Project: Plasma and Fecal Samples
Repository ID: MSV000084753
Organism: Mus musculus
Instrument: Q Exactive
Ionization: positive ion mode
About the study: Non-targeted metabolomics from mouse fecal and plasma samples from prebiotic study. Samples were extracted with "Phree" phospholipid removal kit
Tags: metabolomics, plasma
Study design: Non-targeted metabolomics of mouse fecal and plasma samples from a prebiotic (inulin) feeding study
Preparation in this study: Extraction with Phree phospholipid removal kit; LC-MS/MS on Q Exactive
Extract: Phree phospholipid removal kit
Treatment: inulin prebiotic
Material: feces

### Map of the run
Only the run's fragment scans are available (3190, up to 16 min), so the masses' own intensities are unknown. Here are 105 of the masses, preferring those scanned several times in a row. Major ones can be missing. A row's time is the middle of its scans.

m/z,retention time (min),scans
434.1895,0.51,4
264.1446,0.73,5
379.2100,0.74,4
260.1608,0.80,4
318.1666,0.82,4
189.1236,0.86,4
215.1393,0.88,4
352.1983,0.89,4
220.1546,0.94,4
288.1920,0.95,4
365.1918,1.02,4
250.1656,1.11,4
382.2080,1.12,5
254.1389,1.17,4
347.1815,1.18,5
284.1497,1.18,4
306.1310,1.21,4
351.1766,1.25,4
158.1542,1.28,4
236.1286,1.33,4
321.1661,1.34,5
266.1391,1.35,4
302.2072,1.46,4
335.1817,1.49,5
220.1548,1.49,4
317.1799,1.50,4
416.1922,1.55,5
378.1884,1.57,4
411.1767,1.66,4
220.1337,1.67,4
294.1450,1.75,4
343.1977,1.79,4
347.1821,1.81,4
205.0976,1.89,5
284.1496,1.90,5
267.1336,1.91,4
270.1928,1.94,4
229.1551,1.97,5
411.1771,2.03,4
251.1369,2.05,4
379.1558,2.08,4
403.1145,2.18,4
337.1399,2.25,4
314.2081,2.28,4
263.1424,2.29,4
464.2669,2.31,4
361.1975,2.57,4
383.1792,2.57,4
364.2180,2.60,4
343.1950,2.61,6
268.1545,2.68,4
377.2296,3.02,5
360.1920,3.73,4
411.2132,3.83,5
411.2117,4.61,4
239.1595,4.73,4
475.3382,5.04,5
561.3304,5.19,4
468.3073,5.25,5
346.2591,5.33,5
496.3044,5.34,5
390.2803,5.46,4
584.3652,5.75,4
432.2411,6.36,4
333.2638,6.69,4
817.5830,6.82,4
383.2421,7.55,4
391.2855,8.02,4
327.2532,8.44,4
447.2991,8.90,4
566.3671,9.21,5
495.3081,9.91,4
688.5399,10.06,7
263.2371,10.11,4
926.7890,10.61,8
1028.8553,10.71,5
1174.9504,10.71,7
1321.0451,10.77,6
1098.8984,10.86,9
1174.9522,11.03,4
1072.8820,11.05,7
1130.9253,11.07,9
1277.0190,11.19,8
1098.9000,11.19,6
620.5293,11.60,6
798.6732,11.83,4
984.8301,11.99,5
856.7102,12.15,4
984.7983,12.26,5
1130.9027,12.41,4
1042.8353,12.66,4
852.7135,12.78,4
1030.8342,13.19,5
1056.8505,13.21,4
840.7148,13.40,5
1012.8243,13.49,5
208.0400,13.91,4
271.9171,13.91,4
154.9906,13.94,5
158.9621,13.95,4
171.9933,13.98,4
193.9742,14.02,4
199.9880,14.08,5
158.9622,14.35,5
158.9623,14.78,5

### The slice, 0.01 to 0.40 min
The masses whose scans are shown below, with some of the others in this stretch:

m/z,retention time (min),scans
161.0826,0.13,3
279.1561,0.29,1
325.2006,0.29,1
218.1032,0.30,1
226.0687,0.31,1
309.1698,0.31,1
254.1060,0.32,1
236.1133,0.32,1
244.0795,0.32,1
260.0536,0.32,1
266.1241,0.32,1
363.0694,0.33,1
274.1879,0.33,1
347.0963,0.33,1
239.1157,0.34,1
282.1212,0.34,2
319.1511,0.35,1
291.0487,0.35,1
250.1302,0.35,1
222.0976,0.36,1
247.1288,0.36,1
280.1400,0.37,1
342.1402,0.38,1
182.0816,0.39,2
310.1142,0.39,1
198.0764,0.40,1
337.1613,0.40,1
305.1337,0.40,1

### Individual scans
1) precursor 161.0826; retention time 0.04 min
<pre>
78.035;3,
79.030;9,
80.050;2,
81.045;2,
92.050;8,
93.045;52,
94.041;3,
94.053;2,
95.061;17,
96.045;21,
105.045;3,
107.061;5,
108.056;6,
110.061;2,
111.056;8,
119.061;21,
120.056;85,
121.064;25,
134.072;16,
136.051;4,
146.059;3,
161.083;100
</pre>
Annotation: The ion is C8H9N4+.
Assigned peaks:
79.030 = C4H3N2+ (loss of C4H6N2)
92.050 = C6H6N+ (loss of C2H3N3)
93.045 = C5H5N2+ (loss of C3H4N2)
95.061 = C5H7N2+ (loss of C3H2N2)
107.061 = C6H7N2+ (loss of C2H2N2)
108.056 = C5H6N3+ (loss of C3H3N)
119.061 = C7H7N2+ (loss of CH2N2)
120.056 = C6H6N3+ (loss of C2H3N)
121.064 = C6H7N3+•
134.072 = C7H8N3+ (loss of HCN)
161.083 = C8H9N4+ precursor

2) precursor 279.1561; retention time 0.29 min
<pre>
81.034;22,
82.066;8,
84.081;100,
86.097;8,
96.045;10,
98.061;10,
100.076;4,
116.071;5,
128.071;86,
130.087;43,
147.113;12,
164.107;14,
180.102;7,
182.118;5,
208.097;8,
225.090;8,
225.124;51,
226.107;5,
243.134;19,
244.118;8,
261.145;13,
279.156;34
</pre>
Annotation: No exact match. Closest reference: fructosyl-lysine, NC(CCCCNCC(=O)C(O)C(O)C(O)CO)C(=O)O ([M+H]+ 309.1656), shifted by -30.0106 (-CH2O). So [M+H]+ of C11H22N2O6. The scaffold is a hypothesis.
Assigned peaks:
81.034 = C5H5O+
82.066 = C5H8N+
84.081 = C5H10N+
86.097 = C5H12N+
96.045 = C5H6NO+
98.061 = C5H8NO+
100.076 = C5H10NO+
116.071 = C5H10NO2+
128.071 = C6H10NO2+
130.087 = C6H12NO2+
147.113 = C6H15N2O2+
164.107 = C10H14NO+
180.102 = C10H14NO2+
182.118 = C10H16NO2+
208.097 = C11H14NO3+
225.124 = C11H17N2O3+ (loss of 3 H2O)
243.134 = C11H19N2O4+ (loss of 2 H2O)
261.145 = C11H21N2O5+ (loss of H2O)
279.156 = C11H23N2O6+ precursor

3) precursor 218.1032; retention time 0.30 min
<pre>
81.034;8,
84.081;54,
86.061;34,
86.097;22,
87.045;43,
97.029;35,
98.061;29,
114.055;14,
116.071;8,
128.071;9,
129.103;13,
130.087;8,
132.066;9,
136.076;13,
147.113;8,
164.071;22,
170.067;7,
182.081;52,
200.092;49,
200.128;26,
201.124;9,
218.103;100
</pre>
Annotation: The ion is C9H16NO5+.
Assigned peaks:
81.034 = C5H5O+
84.081 = C5H10N+
86.061 = C4H8NO+
86.097 = C5H12N+
87.045 = C4H7O2+
97.029 = C5H5O2+
98.061 = C5H8NO+
114.055 = C5H8NO2+
116.071 = C5H10NO2+
128.071 = C6H10NO2+ (loss of C3H6O3)
130.087 = C6H12NO2+ (loss of C3H4O3)
132.066 = C5H10NO3+ (loss of C4H6O2)
136.076 = C8H10NO+
164.071 = C9H10NO2+ (loss of 3 H2O)
182.081 = C9H12NO3+ (loss of 2 H2O)
200.092 = C9H14NO4+ (loss of H2O)
218.103 = C9H16NO5+ precursor

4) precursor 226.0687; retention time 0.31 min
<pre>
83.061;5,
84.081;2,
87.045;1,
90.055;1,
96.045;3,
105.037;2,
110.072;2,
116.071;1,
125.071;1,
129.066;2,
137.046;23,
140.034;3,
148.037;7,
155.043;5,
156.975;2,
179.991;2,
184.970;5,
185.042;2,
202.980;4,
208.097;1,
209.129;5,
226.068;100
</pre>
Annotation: The ion is C8H13NNaO5+. This ion alone may not settle the call.

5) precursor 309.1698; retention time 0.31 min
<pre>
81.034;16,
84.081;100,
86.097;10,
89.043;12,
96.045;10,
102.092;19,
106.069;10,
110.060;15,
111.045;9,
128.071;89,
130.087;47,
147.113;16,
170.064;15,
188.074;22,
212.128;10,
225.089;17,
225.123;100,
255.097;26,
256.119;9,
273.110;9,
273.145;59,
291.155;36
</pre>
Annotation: Small ions: 147.113 C6H15N2O2+, 130.087 C6H12NO2+, 128.071 C6H10NO2+, 111.045 C6H7O2+, 110.060 C6H8NO+, 102.092 C5H12NO+, 96.045 C5H6NO+, 86.097 C5H12N+, 84.081 C5H10N+, 81.034 C5H5O+. Often a marker: 84.081 (lysine or pipecolate immonium); isomers are possible.

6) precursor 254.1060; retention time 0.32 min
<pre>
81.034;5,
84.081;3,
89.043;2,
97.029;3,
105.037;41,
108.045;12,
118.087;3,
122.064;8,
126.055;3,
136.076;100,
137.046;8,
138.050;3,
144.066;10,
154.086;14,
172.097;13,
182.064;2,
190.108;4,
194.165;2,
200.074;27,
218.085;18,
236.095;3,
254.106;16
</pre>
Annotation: Ranked ion formulas (unconfirmed): C9H20NO5S+ 0.87. If right, neutral C9H19NO5S, [M+H]+. If C9H20NO5S+: fragment formulas: 218.085 C9H16NO3S+, 200.074 C9H14NO2S+, 172.097 C8H14NO3+, 154.086 C8H12NO2+, 144.066 C6H10NO3+, 136.076 C8H10NO+, 122.064 C4H12NOS+, 108.045 C6H6NO+, 105.037 C4H9OS+, 81.034 C5H5O+. Losses from the precursor: 2 H2O to 218.085, 3 H2O to 200.074.

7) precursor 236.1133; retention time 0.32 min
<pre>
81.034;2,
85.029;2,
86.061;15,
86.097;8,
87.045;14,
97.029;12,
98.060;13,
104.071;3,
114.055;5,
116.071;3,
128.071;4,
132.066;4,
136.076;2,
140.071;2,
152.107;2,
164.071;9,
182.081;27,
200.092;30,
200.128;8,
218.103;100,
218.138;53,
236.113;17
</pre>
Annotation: Ion C9H18NO6+, likely [M+H]+ of C9H17NO6; structure open.
Assigned peaks:
86.061 = C4H8NO+
86.097 = C5H12N+
87.045 = C4H7O2+
97.029 = C5H5O2+
98.060 = C5H8NO+
114.055 = C5H8NO2+
132.066 = C5H10NO3+
164.071 = C9H10NO2+
182.081 = C9H12NO3+ (loss of 3 H2O)
200.092 = C9H14NO4+ (loss of 2 H2O)
218.103 = C9H16NO5+ (loss of H2O)
236.113 = C9H18NO6+ precursor

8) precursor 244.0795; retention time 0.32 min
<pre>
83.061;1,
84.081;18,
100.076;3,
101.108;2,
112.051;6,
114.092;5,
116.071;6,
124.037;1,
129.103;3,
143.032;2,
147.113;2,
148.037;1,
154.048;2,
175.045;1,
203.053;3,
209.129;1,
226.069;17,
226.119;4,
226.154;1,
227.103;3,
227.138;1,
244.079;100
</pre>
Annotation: Ion C8H15NNaO6+, likely [M+Na]+ of C8H15NO6; structure open.
Assigned peaks:
84.081 = C5H10N+
100.076 = C5H10NO+
114.092 = C6H12NO+
116.071 = C5H10NO2+
124.037 = C4H7NNaO2+
143.032 = C4H8NaO4+
154.048 = C5H9NNaO3+ (loss of C3H6O3)
203.053 = C6H12NaO6+ (loss of C2H3N)
226.069 = C8H13NNaO5+ (loss of H2O)
244.079 = C8H15NNaO6+ precursor
Structure candidates for C8H15NO6 [M+Na]+, most likely first:
N-Acetyl-D-Mannosamine, CC(=O)NC(C=O)C(O)C(O)C(O)CO, p=18%
N-acetylglucosamine, CC(=O)NC1C(O)OC(CO)C(O)C1O, p=10%
none of these, p=72%

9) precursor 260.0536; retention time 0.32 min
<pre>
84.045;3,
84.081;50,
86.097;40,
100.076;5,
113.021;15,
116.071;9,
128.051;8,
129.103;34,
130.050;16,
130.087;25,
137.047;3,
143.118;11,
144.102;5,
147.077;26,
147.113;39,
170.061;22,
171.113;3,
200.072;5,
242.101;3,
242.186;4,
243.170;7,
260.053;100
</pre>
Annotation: Appears at about the same time as scan 8, and together they fit one molecule, C8H15NO6, as [M+Na]+ there and [M+K]+ here. So this ion is probably C8H15KNO6+.

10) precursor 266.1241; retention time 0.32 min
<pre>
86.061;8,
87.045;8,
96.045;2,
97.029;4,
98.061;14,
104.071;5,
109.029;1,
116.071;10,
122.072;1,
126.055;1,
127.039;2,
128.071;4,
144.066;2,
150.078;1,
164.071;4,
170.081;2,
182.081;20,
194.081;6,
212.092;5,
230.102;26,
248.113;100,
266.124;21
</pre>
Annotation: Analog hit: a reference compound | O=CC(NCC(O)CO)C(O)C(O)C(O)CO | [M+H]+ | delta +12.0000 | +C. That gives C10H19NO7 ([M+H]+). The scaffold is a hypothesis.
Assigned peaks:
86.061 = C4H8NO+
96.045 = C5H6NO+
97.029 = C5H5O2+
98.061 = C5H8NO+
104.071 = C4H10NO2+
109.029 = C6H5O2+
116.071 = C5H10NO2+
126.055 = C6H8NO2+
127.039 = C6H7O3+
128.071 = C6H10NO2+
144.066 = C6H10NO3+
164.071 = C9H10NO2+
170.081 = C8H12NO3+
182.081 = C9H12NO3+
194.081 = C10H12NO3+
212.092 = C10H14NO4+ (loss of 3 H2O)
230.102 = C10H16NO5+ (loss of 2 H2O)
248.113 = C10H18NO6+ (loss of H2O)
266.124 = C10H20NO7+ precursor

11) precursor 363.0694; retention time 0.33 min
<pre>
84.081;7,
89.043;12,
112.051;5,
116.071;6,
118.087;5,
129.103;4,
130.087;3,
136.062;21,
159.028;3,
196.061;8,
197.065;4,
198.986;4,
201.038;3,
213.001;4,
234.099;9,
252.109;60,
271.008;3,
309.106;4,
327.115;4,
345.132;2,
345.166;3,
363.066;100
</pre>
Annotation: Small ions: 136.062 C5H6N5+, 129.103 C6H13N2O+, 118.087 C5H12NO2+, 116.071 C5H10NO2+, 84.081 C5H10N+. Often a marker: 136.062 (protonated adenine); isomers are possible.

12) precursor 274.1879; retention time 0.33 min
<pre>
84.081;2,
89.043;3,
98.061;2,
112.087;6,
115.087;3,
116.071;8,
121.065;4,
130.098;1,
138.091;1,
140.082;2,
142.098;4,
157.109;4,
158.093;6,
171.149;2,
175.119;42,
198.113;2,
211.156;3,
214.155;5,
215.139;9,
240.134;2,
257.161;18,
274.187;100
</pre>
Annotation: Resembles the [M+H]+ spectrum of C4:0 N-Acyl Arginine (CCCC(=O)NC(CCCN=C(N)N)C(=O)O, m/z 245.1608); the precursor differs by +CH3N. So [M+H]+ of C11H23N5O3. Treat the relationship as a lead only.
Assigned peaks:
98.061 = C5H8NO+
112.087 = C5H10N3+
115.087 = C5H11N2O+
116.071 = C5H10NO2+
130.098 = C5H12N3O+
142.098 = C6H12N3O+
157.109 = C6H13N4O+
158.093 = C6H12N3O2+
171.149 = C9H19N2O+
175.119 = C6H15N4O2+ (loss of C5H9NO)
211.156 = C10H19N4O+ (loss of CH5NO2)
214.155 = C10H20N3O2+ (loss of CH4N2O)
215.139 = C10H19N2O3+ (loss of CH5N3)
257.161 = C11H21N4O3+ (loss of NH3)
274.187 = C11H24N5O3+ precursor

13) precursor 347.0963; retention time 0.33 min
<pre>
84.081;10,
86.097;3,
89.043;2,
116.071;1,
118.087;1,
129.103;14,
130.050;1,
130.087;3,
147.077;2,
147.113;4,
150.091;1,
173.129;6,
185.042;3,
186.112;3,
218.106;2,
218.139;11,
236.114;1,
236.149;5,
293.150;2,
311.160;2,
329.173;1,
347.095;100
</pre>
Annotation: Small ions: 147.077 C5H11N2O3+, 130.087 C6H12NO2+, 130.050 C5H8NO3+, 129.103 C6H13N2O+, 118.087 C5H12NO2+, 116.071 C5H10NO2+, 86.097 C5H12N+, 84.081 C5H10N+. Often a marker: 86.097 (leucine or isoleucine immonium), 84.081 (lysine or pipecolate immonium); isomers are possible.

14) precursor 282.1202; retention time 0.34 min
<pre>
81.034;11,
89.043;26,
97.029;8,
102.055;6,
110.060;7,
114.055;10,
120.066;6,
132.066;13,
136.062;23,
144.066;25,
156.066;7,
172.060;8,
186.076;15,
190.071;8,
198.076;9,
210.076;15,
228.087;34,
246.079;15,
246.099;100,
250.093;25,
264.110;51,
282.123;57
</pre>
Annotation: Losses from the precursor: H2O to 264.110, CH4O to 250.093, 2 H2O to 246.099, C6H10O4 to 136.062. Small ions: 144.066 C6H10NO3+, 132.066 C5H10NO3+, 120.066 C4H10NO3+, 114.055 C5H8NO2+, 110.060 C6H8NO+, 102.055 C4H8NO2+, 97.029 C5H5O2+, 81.034 C5H5O+.

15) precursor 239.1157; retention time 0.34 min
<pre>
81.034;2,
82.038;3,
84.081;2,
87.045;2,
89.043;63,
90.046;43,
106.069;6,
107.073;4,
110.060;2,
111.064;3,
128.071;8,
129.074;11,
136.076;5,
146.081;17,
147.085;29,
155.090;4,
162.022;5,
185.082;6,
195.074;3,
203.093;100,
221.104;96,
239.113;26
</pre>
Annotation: The ion is C9H20NO4S+. What was isolated is the M+1 isotope of that ion.

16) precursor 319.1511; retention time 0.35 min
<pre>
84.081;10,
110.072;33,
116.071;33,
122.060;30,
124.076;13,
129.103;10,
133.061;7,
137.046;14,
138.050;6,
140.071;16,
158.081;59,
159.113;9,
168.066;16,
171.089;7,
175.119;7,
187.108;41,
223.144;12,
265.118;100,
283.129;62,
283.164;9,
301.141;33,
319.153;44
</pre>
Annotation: Ion formula probably C13H23N2O7+.
Assigned peaks:
84.081 = C5H10N+
116.071 = C5H10NO2+
122.060 = C7H8NO+
124.076 = C7H10NO+
129.103 = C6H13N2O+
133.061 = C4H9N2O3+
140.071 = C7H10NO2+
158.081 = C7H12NO3+
159.113 = C7H15N2O2+
168.066 = C8H10NO3+
187.108 = C8H15N2O3+
223.144 = C12H19N2O2+ (loss of CH4O5)
265.118 = C13H17N2O4+ (loss of 3 H2O)
283.129 = C13H19N2O5+ (loss of 2 H2O)
301.141 = C13H21N2O6+ (loss of H2O)
319.153 = C13H23N2O7+ precursor

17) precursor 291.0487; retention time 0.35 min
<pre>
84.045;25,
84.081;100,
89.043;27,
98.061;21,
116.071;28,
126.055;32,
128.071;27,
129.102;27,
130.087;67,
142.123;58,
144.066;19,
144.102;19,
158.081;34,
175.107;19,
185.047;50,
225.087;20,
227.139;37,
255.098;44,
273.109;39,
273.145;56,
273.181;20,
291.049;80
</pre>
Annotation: Small ions: 144.066 C6H10NO3+, 130.087 C6H12NO2+, 128.071 C6H10NO2+, 126.055 C6H8NO2+, 116.071 C5H10NO2+, 98.061 C5H8NO+, 84.081 C5H10N+, 84.045 C4H6NO+. Often a marker: 84.081 (lysine or pipecolate immonium), 84.045 (glutamate or glutamine fragment); isomers are possible.

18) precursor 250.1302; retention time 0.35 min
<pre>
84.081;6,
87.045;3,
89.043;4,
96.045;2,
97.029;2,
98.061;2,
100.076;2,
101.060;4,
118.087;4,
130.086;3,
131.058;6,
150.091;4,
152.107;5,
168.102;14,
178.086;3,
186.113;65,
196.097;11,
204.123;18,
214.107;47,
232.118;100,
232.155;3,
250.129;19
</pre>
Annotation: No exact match. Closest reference: a known compound, CC(C)CC(NC(C=O)C(O)C(O)C(O)CO)C(=O)O ([M+H]+ 294.1547), shifted by -44.0262 (-C2H4O). Formula C10H19NO6, [M+H]+. The link is tentative.
Assigned peaks:
84.081 = C5H10N+
97.029 = C5H5O2+
130.086 = C6H12NO2+
150.091 = C9H12NO+
152.107 = C9H14NO+
168.102 = C9H14NO2+
186.113 = C9H16NO3+ (loss of CH2O2 + H2O)
196.097 = C10H14NO3+ (loss of 3 H2O)
204.123 = C9H18NO4+ (loss of CH2O2)
214.107 = C10H16NO4+ (loss of 2 H2O)
232.118 = C10H18NO5+ (loss of H2O)
250.129 = C10H20NO6+ precursor

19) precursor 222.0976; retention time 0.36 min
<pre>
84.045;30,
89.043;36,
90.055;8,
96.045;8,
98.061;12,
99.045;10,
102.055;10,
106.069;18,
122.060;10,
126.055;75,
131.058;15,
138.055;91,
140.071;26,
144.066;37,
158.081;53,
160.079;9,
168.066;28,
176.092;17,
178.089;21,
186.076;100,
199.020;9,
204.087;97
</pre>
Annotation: Comes out with scan 8, and together they fit one molecule, C8H15NO6, as [M+Na]+ there and [M+H]+ here. So this ion is probably C8H16NO6+.
Assigned peaks:
84.045 = C4H6NO+
90.055 = C3H8NO2+
96.045 = C5H6NO+
98.061 = C5H8NO+
99.045 = C5H7O2+
102.055 = C4H8NO2+
122.060 = C7H8NO+
126.055 = C6H8NO2+
138.055 = C7H8NO2+
140.071 = C7H10NO2+
144.066 = C6H10NO3+ (loss of C2H6O3)
158.081 = C7H12NO3+ (loss of CH2O2 + H2O)
168.066 = C8H10NO3+ (loss of 3 H2O)
176.092 = C7H14NO4+ (loss of CH2O2)
186.076 = C8H12NO4+ (loss of 2 H2O)
204.087 = C8H14NO5+ (loss of H2O)

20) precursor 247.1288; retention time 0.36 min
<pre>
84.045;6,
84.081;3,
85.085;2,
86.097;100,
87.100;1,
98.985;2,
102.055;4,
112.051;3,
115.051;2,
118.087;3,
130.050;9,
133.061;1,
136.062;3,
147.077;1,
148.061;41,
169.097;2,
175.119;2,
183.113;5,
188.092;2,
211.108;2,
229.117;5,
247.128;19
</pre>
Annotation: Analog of Isoleucylglutamate (CCC(C)C(N)C(=O)NC(CCC(=O)O)C(=O)O); mass difference -14.0157, -CH2. Likely C10H18N2O5, observed as [M+H]+. Likely change: one CH2 fewer (demethylated form or lower homolog). The link is tentative.
Assigned peaks:
84.045 = C4H6NO+
86.097 = C5H12N+
102.055 = C4H8NO2+
130.050 = C5H8NO3+
133.061 = C4H9N2O3+
147.077 = C5H11N2O3+
148.061 = C5H10NO4+ (loss of C5H9NO)
183.113 = C9H15N2O2+ (loss of CH2O2 + H2O)
247.128 = C10H19N2O5+ precursor

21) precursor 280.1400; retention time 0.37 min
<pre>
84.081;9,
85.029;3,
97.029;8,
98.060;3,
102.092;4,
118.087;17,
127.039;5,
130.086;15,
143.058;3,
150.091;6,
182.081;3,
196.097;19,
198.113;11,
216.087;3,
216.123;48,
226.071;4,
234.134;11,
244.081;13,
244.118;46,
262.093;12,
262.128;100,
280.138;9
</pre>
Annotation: Ion C11H22NO7+, likely [M+H]+ of C11H21NO7; structure open. Likely class: Carboxylic acids and derivatives.
Assigned peaks:
84.081 = C5H10N+
97.029 = C5H5O2+
118.087 = C5H12NO2+
127.039 = C6H7O3+
130.086 = C6H12NO2+
150.091 = C9H12NO+
196.097 = C10H14NO3+
198.113 = C10H16NO3+
216.123 = C10H18NO4+ (loss of CH2O2 + H2O)
234.134 = C10H20NO5+ (loss of CH2O2)
244.118 = C11H18NO5+ (loss of 2 H2O)
262.128 = C11H20NO6+ (loss of H2O)
280.138 = C11H22NO7+ precursor
Structure candidates for C11H21NO7 [M+H]+, most likely first:
N-(1-Deoxy-1-fructosyl)valine, CC(C)C(NCC1(O)OC(CO)C(O)C1O)C(=O)O, p=15%
CC(C)C(NCC(=O)C(O)C(O)C(O)CO)C(=O)O, p=8%
N-(1-deoxy-fructopyranos-1-yl)-valine betaine, CC(C)C(NCC1(O)OCC(O)C(O)C1O)C(=O)O, p=7%
none of these, p=70%

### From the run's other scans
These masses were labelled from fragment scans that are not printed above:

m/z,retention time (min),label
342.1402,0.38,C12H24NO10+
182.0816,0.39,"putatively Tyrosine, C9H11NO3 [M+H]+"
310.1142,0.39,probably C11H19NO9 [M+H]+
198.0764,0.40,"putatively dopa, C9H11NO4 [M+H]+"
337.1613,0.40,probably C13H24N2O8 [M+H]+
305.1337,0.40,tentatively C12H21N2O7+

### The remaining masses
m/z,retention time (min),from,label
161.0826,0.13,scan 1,C8H9N4+
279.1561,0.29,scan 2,probably C11H22N2O6 [M+H]+
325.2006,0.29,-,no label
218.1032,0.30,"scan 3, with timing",probably [M+H-H2O]+ of the molecule that gives 236.1133 (C9H17NO6)
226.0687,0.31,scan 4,probably C8H13NNaO5+
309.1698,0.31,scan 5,no label
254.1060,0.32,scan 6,no label
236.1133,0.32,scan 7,probably C9H17NO6 [M+H]+
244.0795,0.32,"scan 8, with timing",probably [M+Na]+ of the molecule that gives 222.0976 (C8H15NO6)
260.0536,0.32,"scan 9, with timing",probably [M+K]+ of the molecule that gives 222.0976 (C8H15NO6)
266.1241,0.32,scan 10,probably C10H19NO7 [M+H]+
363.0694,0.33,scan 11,no label
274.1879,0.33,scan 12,probably C11H23N5O3 [M+H]+
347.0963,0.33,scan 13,no label
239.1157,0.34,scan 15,perhaps an isotope peak of C9H20NO4S+
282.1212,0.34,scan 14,no label
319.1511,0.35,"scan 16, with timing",probably [M+H-H2O]+ of the molecule that gives 337.1613 (C13H24N2O8)
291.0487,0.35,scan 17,no label
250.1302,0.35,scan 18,probably C10H19NO6 [M+H]+
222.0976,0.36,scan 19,probably C8H15NO6 [M+H]+
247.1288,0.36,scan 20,probably C10H18N2O5 [M+H]+
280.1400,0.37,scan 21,probably C11H21NO7 [M+H]+

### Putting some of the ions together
- At 0.32 min, 2 masses probably come from one molecule, C9H17NO6: 236.1133 [M+H]+ and 218.1032 [M+H-H2O]+.
- At 0.36 min, 3 masses probably come from one molecule, C8H15NO6: 222.0976 [M+H]+, 244.0795 [M+Na]+ and 260.0536 [M+K]+.
- At 0.40 min, 2 masses probably come from one molecule, C13H24N2O8: 337.1613 [M+H]+ and 319.1511 [M+H-H2O]+.